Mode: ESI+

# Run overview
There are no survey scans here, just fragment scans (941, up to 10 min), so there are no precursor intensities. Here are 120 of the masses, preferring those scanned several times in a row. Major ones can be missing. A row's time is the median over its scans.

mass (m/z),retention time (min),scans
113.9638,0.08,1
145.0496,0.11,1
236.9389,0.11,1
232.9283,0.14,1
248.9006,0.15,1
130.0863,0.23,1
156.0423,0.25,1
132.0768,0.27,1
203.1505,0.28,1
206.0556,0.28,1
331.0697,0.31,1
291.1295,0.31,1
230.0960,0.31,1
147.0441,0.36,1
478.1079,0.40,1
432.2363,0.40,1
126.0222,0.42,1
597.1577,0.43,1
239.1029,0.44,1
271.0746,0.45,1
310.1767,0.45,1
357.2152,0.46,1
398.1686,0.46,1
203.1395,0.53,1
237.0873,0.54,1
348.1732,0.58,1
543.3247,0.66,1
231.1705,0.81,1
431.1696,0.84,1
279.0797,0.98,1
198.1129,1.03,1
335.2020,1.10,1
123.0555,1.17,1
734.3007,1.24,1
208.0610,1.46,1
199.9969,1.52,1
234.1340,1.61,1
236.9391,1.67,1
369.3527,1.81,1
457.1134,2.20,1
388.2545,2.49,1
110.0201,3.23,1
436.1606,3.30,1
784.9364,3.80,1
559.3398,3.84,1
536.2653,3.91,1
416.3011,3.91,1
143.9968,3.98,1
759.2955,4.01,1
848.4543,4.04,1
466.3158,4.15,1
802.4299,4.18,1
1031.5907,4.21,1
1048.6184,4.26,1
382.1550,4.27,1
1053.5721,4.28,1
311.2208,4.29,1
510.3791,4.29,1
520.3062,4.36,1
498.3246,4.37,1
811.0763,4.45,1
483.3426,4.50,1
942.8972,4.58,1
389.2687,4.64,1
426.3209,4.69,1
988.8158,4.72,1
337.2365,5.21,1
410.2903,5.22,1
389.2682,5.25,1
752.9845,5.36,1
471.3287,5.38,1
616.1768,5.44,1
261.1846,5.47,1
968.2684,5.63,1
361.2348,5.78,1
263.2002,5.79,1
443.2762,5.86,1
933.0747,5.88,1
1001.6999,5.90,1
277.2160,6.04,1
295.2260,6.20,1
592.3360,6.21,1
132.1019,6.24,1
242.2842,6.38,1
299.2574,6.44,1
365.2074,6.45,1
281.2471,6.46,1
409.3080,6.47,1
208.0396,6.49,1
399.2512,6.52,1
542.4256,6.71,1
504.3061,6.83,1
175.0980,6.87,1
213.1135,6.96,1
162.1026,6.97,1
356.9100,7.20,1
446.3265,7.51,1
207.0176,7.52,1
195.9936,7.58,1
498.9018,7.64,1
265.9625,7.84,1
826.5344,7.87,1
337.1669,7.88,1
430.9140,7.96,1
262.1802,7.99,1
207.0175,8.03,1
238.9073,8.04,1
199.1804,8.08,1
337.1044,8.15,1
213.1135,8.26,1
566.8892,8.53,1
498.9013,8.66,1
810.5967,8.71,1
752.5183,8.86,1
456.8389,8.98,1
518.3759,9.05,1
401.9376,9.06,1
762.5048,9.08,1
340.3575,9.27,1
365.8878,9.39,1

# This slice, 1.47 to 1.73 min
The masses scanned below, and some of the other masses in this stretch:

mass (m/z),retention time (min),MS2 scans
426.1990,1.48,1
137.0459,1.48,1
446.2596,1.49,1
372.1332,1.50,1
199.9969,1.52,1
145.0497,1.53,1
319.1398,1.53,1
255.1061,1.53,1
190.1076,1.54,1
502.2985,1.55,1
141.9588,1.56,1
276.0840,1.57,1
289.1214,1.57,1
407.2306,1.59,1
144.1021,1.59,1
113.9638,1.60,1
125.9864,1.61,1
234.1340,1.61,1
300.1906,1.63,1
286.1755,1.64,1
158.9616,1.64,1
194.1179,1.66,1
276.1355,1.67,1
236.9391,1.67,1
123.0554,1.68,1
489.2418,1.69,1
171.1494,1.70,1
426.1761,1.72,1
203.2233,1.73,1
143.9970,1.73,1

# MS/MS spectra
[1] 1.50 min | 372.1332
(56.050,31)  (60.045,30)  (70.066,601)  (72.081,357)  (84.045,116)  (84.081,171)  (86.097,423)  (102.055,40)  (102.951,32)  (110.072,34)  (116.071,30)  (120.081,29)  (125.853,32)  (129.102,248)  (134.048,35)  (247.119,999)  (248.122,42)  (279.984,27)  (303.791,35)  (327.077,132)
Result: Low-mass fragments fit 129.102 C6H13N2O+, 86.097 C5H12N+, 84.081 C5H10N+, 84.045 C4H6NO+, 72.081 C4H10N+, 70.066 C4H8N+. Formula candidates: C14H22N5O5S+, score 0.12. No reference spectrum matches.

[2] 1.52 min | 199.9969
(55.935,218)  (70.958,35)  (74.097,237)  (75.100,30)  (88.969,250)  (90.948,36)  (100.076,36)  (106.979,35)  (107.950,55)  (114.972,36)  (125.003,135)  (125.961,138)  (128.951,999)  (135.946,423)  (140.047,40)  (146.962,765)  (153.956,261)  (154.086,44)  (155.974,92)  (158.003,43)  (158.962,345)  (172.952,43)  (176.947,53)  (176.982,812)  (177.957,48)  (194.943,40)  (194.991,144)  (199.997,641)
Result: Reads as inorganic or metal-containing ion. (p = 0.80)

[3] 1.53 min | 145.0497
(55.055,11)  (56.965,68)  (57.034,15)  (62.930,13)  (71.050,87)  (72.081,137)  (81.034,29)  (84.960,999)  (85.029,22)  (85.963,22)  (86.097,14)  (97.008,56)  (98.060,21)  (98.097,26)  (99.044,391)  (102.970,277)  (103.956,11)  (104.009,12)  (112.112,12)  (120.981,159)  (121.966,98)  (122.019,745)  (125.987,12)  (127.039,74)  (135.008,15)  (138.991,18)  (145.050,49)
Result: Tentative composition C6H9O4+. Much of the strong signal is not assigned to this ion.

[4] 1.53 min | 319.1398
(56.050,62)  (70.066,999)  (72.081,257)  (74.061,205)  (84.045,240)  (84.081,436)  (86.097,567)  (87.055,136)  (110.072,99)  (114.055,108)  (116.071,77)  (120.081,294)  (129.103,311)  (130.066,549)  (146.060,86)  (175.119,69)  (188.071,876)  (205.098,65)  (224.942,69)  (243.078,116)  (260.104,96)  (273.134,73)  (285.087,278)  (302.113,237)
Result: Likely Asn-Trp, NC(=O)CC(N)C(=O)NC(Cc1c[nH]c2ccccc12)C(=O)O or a close isomer (C15H18N4O4, [M+H]+). (p = 0.71). Likely class: Carboxylic acids and derivatives.
Peaks: m/z 302.113 C15H16N3O4+; m/z 273.134 C14H17N4O2+; m/z 260.104 C13H14N3O3+; m/z 205.098 C11H13N2O2+; m/z 188.071 C11H10NO2+; m/z 146.060 C9H8NO+; m/z 130.066 C9H8N+; m/z 129.103 C6H13N2O+; m/z 120.081 C8H10N+; m/z 116.071 C5H10NO2+; m/z 114.055 C5H8NO2+; m/z 110.072 C5H8N3+; m/z 87.055 C3H7N2O+; m/z 86.097 C5H12N+; m/z 84.081 C5H10N+; m/z 84.045 C4H6NO+; m/z 74.061 C3H8NO+; m/z 72.081 C4H10N+; m/z 70.066 C4H8N+; m/z 56.050 C3H6N+

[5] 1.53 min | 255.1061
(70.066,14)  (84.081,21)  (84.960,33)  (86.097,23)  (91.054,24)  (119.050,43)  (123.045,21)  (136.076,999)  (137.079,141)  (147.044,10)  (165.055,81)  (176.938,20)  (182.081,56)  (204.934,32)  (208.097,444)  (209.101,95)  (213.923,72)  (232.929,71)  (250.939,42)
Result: [M+H]+ of C12H15NO5, probably N-Lactoyl-tyrosine (N-Lac-Tyr), CC(O)C(=O)NC(Cc1ccc(O)cc1)C(=O)O. (p = 0.74) Likely class: Carboxylic acids and derivatives. What was isolated is the M+1 isotope of that ion.

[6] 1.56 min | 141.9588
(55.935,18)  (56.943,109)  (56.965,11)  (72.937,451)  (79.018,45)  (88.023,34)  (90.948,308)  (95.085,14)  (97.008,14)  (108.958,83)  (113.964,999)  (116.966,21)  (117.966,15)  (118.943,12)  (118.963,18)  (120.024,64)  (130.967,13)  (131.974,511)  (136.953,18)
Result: Reads as inorganic or metal-containing ion. (p = 0.80)

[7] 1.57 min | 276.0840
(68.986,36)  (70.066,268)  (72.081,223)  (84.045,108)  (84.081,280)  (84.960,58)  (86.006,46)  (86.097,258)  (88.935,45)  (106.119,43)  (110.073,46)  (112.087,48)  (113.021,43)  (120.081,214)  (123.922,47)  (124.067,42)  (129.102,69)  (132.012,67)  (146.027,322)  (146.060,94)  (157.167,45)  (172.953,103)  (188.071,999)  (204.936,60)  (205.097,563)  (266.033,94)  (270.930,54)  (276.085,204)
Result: Low-mass fragments fit 129.102 C6H13N2O+, 120.081 C8H10N+, 86.097 C5H12N+, 84.081 C5H10N+, 84.045 C4H6NO+, 72.081 C4H10N+, 70.066 C4H8N+. Formula: undetermined. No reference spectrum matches.

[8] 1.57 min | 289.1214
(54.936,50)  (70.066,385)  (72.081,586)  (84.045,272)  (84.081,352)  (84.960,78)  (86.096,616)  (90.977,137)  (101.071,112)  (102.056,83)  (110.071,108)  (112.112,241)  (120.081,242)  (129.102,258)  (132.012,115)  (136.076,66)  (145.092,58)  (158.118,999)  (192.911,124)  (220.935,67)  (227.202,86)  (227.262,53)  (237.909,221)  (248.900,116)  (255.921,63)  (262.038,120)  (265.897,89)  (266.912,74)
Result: Low-mass fragments fit 158.118 C8H16NO2+, 136.076 C8H10NO+, 129.102 C6H13N2O+, 120.081 C8H10N+, 112.112 C7H14N+, 110.071 C5H8N3+, 102.056 C4H8NO2+, 101.071 C4H9N2O+, 86.096 C5H12N+, 84.081 C5H10N+, 84.045 C4H6NO+, 72.081 C4H10N+, 70.066 C4H8N+. Formula candidates: C12H21N2O4S+, score 0.47. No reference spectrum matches.

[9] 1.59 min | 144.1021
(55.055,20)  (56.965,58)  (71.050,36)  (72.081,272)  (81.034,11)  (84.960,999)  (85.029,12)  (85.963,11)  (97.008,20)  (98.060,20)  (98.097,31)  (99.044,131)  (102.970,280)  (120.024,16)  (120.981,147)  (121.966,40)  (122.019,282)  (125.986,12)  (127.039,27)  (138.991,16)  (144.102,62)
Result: Tentative composition C7H14NO2+. Much of the strong signal is not assigned to this ion.

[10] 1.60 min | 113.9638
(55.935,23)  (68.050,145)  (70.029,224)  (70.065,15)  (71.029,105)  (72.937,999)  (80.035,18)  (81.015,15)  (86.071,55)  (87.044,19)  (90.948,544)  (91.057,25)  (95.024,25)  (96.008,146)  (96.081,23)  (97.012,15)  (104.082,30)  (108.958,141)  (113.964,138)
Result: Likely iron adduct ion: FeC2H4NO+. (p = 0.97)

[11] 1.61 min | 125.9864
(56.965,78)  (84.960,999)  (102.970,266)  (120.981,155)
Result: Likely calcium adduct ion: CaC3H4NO2+. (p = 0.65)

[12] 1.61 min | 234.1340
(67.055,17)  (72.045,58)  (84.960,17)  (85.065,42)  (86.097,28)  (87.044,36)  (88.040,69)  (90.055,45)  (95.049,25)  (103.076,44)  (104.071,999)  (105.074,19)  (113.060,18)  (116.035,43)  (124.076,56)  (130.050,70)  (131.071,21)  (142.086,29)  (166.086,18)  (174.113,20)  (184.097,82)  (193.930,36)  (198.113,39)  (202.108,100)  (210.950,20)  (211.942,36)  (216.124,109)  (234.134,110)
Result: Tentatively Methyl pantothenate, COC(=O)CCNC(=O)C(O)C(C)(C)CO (C10H19NO5, [M+H]+). (p = 0.65). Likely class: Carboxylic acids and derivatives.
Possible structures for C10H19NO5 [M+H]+ (probability): 0.65 Methyl pantothenate, COC(=O)CCNC(=O)C(O)C(C)(C)CO; 0.35 not listed
Peaks: m/z 234.134 precursor; m/z 216.124 C10H18NO4+; m/z 202.108 C9H16NO4+; m/z 184.097 C9H14NO3+; m/z 130.050 C5H8NO3+; m/z 124.076 C7H10NO+; m/z 116.035 C4H6NO3+; m/z 104.071 C4H10NO2+; m/z 103.076 C5H11O2+; m/z 90.055 C3H8NO2+; m/z 88.040 C3H6NO2+; m/z 85.065 C5H9O+; m/z 72.045 C3H6NO+

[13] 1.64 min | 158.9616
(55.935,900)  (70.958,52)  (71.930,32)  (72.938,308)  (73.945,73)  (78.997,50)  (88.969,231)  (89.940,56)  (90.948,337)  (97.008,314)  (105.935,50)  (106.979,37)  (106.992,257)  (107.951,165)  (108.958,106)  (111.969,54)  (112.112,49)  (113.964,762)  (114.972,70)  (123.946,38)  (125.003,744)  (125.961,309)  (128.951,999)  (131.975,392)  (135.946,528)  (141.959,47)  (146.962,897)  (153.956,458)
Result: Reads as salt cluster ion. (p = 0.80)

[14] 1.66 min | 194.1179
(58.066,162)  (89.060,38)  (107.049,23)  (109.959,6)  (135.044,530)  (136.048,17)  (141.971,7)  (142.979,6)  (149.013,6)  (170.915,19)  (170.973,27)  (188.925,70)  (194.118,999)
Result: Tentatively (4-carboxyphenyl)methyl-trimethylazanium, C[N+](C)(C)Cc1ccc(C(=O)O)cc1 (C11H16NO2, [M]+). (p = 0.56).
Possible structures for C11H16NO2 [M]+ (probability): 0.56 (4-carboxyphenyl)methyl-trimethylazanium, C[N+](C)(C)Cc1ccc(C(=O)O)cc1; 0.06 (3-carboxyphenyl)methyl-trimethylazanium, C[N+](C)(C)Cc1cccc(C(=O)O)c1; 0.38 not listed
Peaks: m/z 194.118 precursor; m/z 135.044 C8H7O2+; m/z 107.049 C7H7O+; m/z 58.066 C3H8N+

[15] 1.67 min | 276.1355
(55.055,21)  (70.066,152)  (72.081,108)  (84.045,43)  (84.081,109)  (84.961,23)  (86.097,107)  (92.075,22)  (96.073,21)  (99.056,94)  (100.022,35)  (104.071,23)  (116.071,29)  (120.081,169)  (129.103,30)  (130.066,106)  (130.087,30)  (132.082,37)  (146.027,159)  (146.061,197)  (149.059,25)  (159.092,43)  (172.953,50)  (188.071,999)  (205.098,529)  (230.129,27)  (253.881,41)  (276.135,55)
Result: Likely Alanyl-tryptophan, CC(N)C(=O)NC(Cc1c[nH]c2ccccc12)C(=O)O or a close isomer (C14H17N3O3, [M+H]+). (p = 0.71). Likely class: Carboxylic acids and derivatives.
Peaks: m/z 276.135 precursor; m/z 205.098 C11H13N2O2+; m/z 188.071 C11H10NO2+; m/z 159.092 C10H11N2+; m/z 146.061 C9H8NO+; m/z 130.066 C9H8N+; m/z 120.081 C8H10N+; m/z 99.056 C4H7N2O+; m/z 86.097 C5H12N+; m/z 84.081 C5H10N+; m/z 84.045 C4H6NO+; m/z 72.081 C4H10N+; m/z 70.066 C4H8N+

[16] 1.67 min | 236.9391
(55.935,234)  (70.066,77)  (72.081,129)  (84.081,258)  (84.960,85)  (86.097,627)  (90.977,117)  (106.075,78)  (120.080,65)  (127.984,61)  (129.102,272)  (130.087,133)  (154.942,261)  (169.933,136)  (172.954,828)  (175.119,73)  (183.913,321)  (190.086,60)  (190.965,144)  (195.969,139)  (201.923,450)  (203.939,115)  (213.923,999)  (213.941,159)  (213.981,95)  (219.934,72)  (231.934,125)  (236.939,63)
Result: Reads as inorganic or metal-containing ion. (p = 0.80)

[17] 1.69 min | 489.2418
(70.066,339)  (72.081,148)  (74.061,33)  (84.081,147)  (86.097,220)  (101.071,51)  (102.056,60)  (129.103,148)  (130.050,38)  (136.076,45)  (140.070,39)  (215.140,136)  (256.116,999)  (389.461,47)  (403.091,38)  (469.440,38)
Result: Elutes with scan 12, and together they fit one molecule, C10H19NO5, as [M+H]+ there and [2M+Na]+ here. The ion is then C20H38N2NaO10+.
Peaks: m/z 256.116 C10H19NNaO5+; m/z 136.076 C8H10NO+; m/z 129.103 C6H13N2O+; m/z 102.056 C4H8NO2+; m/z 101.071 C4H9N2O+; m/z 86.097 C5H12N+; m/z 84.081 C5H10N+; m/z 72.081 C4H10N+; m/z 70.066 C4H8N+

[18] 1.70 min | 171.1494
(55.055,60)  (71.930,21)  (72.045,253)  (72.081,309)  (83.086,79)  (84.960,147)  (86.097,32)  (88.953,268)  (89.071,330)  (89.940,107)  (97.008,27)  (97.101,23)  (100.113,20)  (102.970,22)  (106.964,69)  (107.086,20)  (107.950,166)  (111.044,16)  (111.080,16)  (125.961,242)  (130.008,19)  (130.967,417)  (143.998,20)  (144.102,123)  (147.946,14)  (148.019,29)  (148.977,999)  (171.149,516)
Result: Tentative composition C9H19N2O+. Much of the strong signal is not assigned to this ion.

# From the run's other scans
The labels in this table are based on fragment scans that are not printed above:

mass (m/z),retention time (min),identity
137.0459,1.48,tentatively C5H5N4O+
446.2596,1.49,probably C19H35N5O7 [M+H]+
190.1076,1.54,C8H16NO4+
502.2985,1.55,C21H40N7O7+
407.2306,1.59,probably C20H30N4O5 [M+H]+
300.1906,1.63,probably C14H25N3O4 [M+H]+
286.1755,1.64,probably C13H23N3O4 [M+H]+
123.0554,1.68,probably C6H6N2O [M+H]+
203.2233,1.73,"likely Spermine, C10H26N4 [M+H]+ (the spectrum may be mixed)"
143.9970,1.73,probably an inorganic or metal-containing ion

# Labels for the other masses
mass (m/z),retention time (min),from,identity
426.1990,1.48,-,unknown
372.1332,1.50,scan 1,unknown
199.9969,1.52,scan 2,probably an inorganic or metal-containing ion
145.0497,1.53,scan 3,tentatively C6H9O4+ (the spectrum may be mixed)
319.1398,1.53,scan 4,"likely Asn-Trp or an isomer, C15H18N4O4 [M+H]+"
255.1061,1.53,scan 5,perhaps an isotope peak of C12H16NO5+
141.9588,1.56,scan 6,probably an inorganic or metal-containing ion
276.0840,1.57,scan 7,unknown
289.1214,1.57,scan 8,unknown
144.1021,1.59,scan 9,tentatively C7H14NO2+ (the spectrum may be mixed)
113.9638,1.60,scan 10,probably an iron adduct ion
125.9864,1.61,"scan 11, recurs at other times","probably a calcium adduct ion (perhaps background, or a peak's tail)"
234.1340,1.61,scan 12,"tentatively Methyl pantothenate, C10H19NO5 [M+H]+"
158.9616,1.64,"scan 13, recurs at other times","probably a salt cluster ion (perhaps background, or a peak's tail)"
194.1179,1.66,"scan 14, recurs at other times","tentatively (4-carboxyphenyl)methyl-trimethylazanium, C11H16NO2 [M]+, usually a lab contaminant (perhaps background, or a peak's tail)"
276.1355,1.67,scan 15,"likely Alanyl-tryptophan or an isomer, C14H17N3O3 [M+H]+"
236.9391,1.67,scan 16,probably an inorganic or metal-containing ion
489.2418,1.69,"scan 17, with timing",probably [2M+Na]+ of the molecule that gives 234.1340 (tentatively Methyl pantothenate)
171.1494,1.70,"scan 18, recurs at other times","tentatively C9H19N2O+ (the spectrum may be mixed) (perhaps background, or a peak's tail)"
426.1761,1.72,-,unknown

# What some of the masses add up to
- At 1.61 min, 2 masses probably come from one molecule, tentatively Methyl pantothenate (C10H19NO5): 234.1340 [M+H]+ and 489.2418 [2M+Na]+.